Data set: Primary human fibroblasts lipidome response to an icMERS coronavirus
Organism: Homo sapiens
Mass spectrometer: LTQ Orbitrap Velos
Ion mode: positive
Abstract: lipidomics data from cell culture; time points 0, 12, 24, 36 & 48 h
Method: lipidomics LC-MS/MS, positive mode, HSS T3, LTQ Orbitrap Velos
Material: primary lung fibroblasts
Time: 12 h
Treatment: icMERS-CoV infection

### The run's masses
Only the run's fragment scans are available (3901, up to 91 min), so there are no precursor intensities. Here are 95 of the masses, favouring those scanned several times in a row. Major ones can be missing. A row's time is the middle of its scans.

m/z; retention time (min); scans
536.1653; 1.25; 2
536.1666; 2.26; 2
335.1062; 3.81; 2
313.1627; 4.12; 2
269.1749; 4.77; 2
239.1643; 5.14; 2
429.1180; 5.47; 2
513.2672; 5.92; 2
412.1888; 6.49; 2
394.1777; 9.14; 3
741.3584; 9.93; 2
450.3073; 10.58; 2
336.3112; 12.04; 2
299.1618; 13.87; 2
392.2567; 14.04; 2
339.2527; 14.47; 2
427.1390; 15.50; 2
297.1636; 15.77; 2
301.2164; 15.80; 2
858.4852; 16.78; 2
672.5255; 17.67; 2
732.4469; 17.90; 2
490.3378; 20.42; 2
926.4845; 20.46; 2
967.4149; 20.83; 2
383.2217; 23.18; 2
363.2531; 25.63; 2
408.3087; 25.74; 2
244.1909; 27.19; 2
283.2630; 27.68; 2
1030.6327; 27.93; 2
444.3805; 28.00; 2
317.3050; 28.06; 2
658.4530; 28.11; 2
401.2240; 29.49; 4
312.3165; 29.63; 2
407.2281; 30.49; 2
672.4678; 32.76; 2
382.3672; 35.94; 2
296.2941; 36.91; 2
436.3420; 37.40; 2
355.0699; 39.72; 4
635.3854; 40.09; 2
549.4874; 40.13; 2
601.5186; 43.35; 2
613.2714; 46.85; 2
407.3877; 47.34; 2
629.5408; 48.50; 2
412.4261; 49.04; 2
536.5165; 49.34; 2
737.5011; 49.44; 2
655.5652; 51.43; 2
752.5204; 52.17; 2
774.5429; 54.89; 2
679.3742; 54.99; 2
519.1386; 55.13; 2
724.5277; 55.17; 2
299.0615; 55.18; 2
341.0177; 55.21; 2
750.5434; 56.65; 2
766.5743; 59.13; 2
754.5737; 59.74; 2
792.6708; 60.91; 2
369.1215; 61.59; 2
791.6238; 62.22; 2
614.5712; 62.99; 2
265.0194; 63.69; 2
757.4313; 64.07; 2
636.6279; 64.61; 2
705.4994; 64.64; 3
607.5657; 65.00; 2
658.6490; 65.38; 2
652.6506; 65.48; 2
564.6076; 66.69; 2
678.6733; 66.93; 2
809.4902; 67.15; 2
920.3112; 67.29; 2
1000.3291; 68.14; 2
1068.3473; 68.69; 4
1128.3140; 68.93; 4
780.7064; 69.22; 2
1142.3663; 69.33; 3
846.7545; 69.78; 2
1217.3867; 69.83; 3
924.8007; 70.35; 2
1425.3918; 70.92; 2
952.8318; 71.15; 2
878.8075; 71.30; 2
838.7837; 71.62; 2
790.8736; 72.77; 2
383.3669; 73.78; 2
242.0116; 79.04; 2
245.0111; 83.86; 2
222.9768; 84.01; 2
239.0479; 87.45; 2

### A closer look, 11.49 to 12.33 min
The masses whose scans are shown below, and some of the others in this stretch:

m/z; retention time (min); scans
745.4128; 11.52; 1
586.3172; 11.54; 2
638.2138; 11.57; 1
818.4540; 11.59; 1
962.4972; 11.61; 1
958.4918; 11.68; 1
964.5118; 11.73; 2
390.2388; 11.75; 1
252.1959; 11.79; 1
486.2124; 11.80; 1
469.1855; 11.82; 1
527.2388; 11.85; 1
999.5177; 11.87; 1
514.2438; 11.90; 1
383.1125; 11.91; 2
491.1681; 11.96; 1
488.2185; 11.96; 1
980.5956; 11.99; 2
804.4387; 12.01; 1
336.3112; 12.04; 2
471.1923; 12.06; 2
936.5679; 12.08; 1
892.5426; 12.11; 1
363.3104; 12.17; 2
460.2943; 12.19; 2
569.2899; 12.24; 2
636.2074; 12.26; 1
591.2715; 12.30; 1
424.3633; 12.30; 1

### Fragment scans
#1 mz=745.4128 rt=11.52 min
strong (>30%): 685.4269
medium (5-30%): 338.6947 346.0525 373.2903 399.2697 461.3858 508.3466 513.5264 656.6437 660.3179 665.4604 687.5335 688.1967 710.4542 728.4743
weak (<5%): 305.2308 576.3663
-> Best ion formula, uncertain: C39H62NaO12+.
Fragment ions:
  399.2697: C29H35O+
  373.2903: C28H37+
  346.0525: C13H14O11+•

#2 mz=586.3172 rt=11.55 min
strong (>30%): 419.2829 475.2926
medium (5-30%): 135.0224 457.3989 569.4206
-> Ion formula C36H44NO6+; adduct and structure open. Class: Benzene and substituted derivatives. This scan alone may not settle the call.
Fragment ions:
  419.2829: C28H37NO2+•

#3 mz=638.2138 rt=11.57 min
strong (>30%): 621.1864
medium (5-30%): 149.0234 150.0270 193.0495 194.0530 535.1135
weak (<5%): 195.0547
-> Precursor loses NH3 to 621.1864. Candidate ion formulas, none certain: C35H32N3O9+, score 0.39; C30H37N3NaO9S+, score 0.14.

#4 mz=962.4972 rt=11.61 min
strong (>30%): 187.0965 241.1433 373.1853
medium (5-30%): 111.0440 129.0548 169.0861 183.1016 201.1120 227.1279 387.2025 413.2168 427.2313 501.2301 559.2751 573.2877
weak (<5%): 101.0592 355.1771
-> Likely formula C46H72O20 ([M+NH4]+, ion C46H76NO20+).
Fragment ions:
  559.2751: C27H43O12+
  427.2313: C22H35O8+
  413.2168: C21H33O8+
  387.2025: C19H31O8+
  373.1853: C18H29O8+
  241.1433: C13H21O4+
  227.1279: C12H19O4+
  201.1120: C10H17O4+
  187.0965: C9H15O4+
  183.1016: C10H15O3+
  169.0861: C9H13O3+
  129.0548: C6H9O3+
  111.0440: C6H7O2+
  101.0592: C5H9O2+

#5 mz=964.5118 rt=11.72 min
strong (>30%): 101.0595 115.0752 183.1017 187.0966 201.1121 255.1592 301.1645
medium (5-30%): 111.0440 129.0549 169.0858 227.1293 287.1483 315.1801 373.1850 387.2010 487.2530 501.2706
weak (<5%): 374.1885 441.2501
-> Best ion formula, uncertain: C46H78NO20+.
Fragment ions:
  501.2706: C25H41O10+
  487.2530: C24H39O10+
  387.2010: C19H31O8+
  373.1850: C18H29O8+
  315.1801: C16H27O6+
  301.1645: C15H25O6+
  287.1483: C14H23O6+
  255.1592: C14H23O4+
  201.1121: C10H17O4+
  187.0966: C9H15O4+
  183.1017: C10H15O3+
  169.0858: C9H13O3+
  129.0549: C6H9O3+
  115.0752: C6H11O2+
  111.0440: C6H7O2+
  101.0595: C5H9O2+

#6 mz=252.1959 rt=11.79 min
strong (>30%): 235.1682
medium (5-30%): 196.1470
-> Ion formula C15H26NO2+; adduct and structure open.
Fragment ions:
  235.1682: C15H23O2+ (loss of NH3)

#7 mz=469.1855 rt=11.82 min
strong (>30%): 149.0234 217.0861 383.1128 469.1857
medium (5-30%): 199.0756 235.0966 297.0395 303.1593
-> Best ion formula, uncertain: C26H29O8+.
Fragment ions:
  469.1857: precursor
  383.1128: C21H19O7+ (loss of C5H10O)
  303.1593: C18H23O4+
  297.0395: C16H9O6+
  235.0966: C13H15O4+
  217.0861: C13H13O3+
  199.0756: C13H11O2+
  149.0234: C8H5O3+

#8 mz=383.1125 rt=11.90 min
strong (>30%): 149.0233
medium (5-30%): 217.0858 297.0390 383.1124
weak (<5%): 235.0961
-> Best ion formula, uncertain: C21H19O7+.
Fragment ions:
  383.1124: precursor
  297.0390: C16H9O6+ (loss of C5H10O)
  235.0961: C13H15O4+
  217.0858: C13H13O3+
  149.0233: C8H5O3+

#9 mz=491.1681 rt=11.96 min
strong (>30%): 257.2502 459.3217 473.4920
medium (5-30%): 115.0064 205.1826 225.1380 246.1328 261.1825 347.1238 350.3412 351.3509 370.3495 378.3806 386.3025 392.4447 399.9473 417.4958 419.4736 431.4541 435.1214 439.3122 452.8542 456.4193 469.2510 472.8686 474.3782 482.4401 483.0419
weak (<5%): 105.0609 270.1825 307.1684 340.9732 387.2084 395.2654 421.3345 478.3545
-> Best ion formula, uncertain: C26H28NaO8+. This ion alone may not settle the call. Much of the strong signal is not assigned to this ion.

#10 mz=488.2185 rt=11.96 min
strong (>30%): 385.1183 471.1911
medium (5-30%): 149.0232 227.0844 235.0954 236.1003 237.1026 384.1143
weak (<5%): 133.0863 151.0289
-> Precursor loses NH3 to 471.1911. Candidate ion formulas, none certain: C25H31FN3O6+, score 0.20.

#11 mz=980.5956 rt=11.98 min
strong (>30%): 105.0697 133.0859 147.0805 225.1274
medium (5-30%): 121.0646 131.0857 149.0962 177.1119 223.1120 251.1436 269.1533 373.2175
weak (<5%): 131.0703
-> Small ions: 149.0962 C10H13O+, 133.0859 C6H13O3+, 131.0857 C10H11+, 121.0646 C8H9O+, 105.0697 C8H9+. Commonly read as 133.0859 (polyethylene glycol unit), though other structures fit.

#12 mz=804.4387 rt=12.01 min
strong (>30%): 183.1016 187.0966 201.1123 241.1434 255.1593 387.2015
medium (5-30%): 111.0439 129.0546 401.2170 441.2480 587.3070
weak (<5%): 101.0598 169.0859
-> Likely formula C39H62O16 ([M+NH4]+, ion C39H66NO16+).
Fragment ions:
  587.3070: C29H47O12+
  441.2480: C23H37O8+
  401.2170: C20H33O8+
  387.2015: C19H31O8+
  255.1593: C14H23O4+
  241.1434: C13H21O4+
  201.1123: C10H17O4+
  187.0966: C9H15O4+
  183.1016: C10H15O3+
  169.0859: C9H13O3+
  129.0546: C6H9O3+
  111.0439: C6H7O2+
  101.0598: C5H9O2+

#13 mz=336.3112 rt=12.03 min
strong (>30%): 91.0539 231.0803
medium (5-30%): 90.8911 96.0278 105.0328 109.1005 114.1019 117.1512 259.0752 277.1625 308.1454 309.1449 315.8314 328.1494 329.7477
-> Small ions: 114.1019 C5H12N3+, 109.1005 C8H13+, 91.0539 C7H7+. Commonly read as 91.0539 (benzyl or tropylium), though other structures fit.

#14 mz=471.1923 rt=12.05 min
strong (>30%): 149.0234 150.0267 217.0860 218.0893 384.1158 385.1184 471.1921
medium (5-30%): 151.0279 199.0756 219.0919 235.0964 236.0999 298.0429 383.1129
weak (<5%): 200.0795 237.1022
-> Candidate ion formulas, none certain: C25H28FN2O6+, score 0.25.

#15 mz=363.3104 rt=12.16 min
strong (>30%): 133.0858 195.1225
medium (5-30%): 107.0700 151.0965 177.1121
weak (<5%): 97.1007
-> [M+H]+ of C20H42O5; a weak lead is 3,6,9,12-Tetraoxatetracosan-1-ol, CCCCCCCCCCCCOCCOCCOCCOCCO or something close to it. Class: Organooxygen compounds.
Fragment ions:
  195.1225: C8H19O5+
  151.0965: C6H15O4+
  107.0700: C4H11O3+
  97.1007: C7H13+

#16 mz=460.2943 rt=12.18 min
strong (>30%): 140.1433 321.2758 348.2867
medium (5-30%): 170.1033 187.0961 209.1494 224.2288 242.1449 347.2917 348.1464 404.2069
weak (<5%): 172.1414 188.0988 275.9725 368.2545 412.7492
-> Small ions: 170.1033 C6H12N5O+, 140.1433 C9H18N+.

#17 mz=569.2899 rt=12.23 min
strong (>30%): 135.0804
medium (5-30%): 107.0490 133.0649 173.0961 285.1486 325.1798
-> [M+H]+ of C36H40O6; a weak lead is CC(C)(c1ccc(O)cc1)c1ccc(OCC(O)COc2ccc(C(C)(C)c3ccc(OCC4CO4)cc3)cc2)cc1 or something close to it. Class: Benzene and substituted derivatives.
Fragment ions:
  325.1798: C21H25O3+
  285.1486: C18H21O3+
  173.0961: C12H13O+
  135.0804: C9H11O+
  133.0649: C9H9O+
  107.0490: C7H7O+

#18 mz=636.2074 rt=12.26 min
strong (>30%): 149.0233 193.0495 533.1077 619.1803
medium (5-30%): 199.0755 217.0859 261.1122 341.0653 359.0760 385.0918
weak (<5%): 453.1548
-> Likely formula C33H30O12 ([M+NH4]+, ion C33H34NO12+).
Fragment ions:
  619.1803: C33H31O12+ (loss of NH3)
  533.1077: C28H21O11+
  453.1548: C25H25O8+
  385.0918: C20H17O8+
  359.0760: C18H15O8+
  341.0653: C18H13O7+
  261.1122: C15H17O4+
  217.0859: C13H13O3+
  199.0755: C13H11O2+
  193.0495: C10H9O4+
  149.0233: C8H5O3+

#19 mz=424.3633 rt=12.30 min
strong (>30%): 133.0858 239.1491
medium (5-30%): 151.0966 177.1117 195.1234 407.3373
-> [M+NH4]+ of C22H46O6; probably Laureth-5, CCCCCCCCCCCCOCCOCCOCCOCCOCCO or a near isomer. Class: Organooxygen compounds.
Possible structures for C22H46O6 [M+NH4]+ (probability):
  Laureth-5, CCCCCCCCCCCCOCCOCCOCCOCCOCCO, p=0.21
  CCCCCCCCCCC(C)OCCOCCOCCOCCOCCO, p=0.17
  CCCCCCCCCC(CC)OCCOCCOCCOCCOCCO, p=0.04
  CCCCCCCC(CCCC)OCCOCCOCCOCCOCCO, p=0.03
  not listed, p=0.55
Fragment ions:
  407.3373: C22H47O6+ (loss of NH3)
  239.1491: C10H23O6+
  195.1234: C8H19O5+
  151.0966: C6H15O4+

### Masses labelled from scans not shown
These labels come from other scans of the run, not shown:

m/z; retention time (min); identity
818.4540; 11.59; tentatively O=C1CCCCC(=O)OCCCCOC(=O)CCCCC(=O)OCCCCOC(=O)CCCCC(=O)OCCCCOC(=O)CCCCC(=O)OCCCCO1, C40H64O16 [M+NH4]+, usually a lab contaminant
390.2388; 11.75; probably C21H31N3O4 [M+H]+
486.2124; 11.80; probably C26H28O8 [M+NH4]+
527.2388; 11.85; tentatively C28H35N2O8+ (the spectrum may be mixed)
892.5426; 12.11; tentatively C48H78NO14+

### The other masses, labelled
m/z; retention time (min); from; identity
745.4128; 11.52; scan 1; tentatively C39H62NaO12+
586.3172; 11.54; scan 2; probably C36H44NO6+
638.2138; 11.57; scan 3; unlabelled
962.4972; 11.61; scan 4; probably C46H72O20 [M+NH4]+
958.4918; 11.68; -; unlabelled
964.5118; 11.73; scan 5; tentatively C46H78NO20+
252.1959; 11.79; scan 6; C15H26NO2+
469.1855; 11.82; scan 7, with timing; probably [M+H]+ of the molecule that gives 486.2124 (C26H28O8)
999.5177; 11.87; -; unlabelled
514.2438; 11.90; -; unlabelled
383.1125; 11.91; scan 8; tentatively C21H19O7+
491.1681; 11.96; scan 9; tentatively C26H28NaO8+ (the spectrum may be mixed)
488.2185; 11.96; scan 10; unlabelled
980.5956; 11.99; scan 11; unlabelled
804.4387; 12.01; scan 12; probably C39H62O16 [M+NH4]+
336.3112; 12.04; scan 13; unlabelled
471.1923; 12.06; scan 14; unlabelled
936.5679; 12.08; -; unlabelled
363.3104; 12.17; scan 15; tentatively 3,6,9,12-Tetraoxatetracosan-1-ol or an isomer, C20H42O5 [M+H]+, usually a lab contaminant
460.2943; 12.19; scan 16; unlabelled
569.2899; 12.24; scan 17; tentatively CC(C)(c1ccc(O)cc1)c1ccc(OCC(O)COc2ccc(C(C)(C)c3ccc(OCC4CO4)cc3)cc2)cc1 or an isomer, C36H40O6 [M+H]+, usually a lab contaminant
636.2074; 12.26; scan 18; probably C33H30O12 [M+NH4]+
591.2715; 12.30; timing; probably [M+Na]+ of the molecule that gives 569.2899 (C36H40O6), usually a lab contaminant
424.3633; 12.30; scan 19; likely Laureth-5 or an isomer, C22H46O6 [M+NH4]+, usually a lab contaminant

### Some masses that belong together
- At 11.80 min, 2 masses probably come from one molecule, C26H28O8: 486.2124 [M+NH4]+ and 469.1855 [M+H]+.
- At 12.24 min, 2 masses probably come from one molecule, tentatively CC(C)(c1ccc(O)cc1)c1ccc(OCC(O)COc2ccc(C(C)(C)c3ccc(OCC4CO4)cc3)cc2)cc1 or an isomer (C36H40O6), usually a lab contaminant: 569.2899 [M+H]+ and 591.2715 [M+Na]+.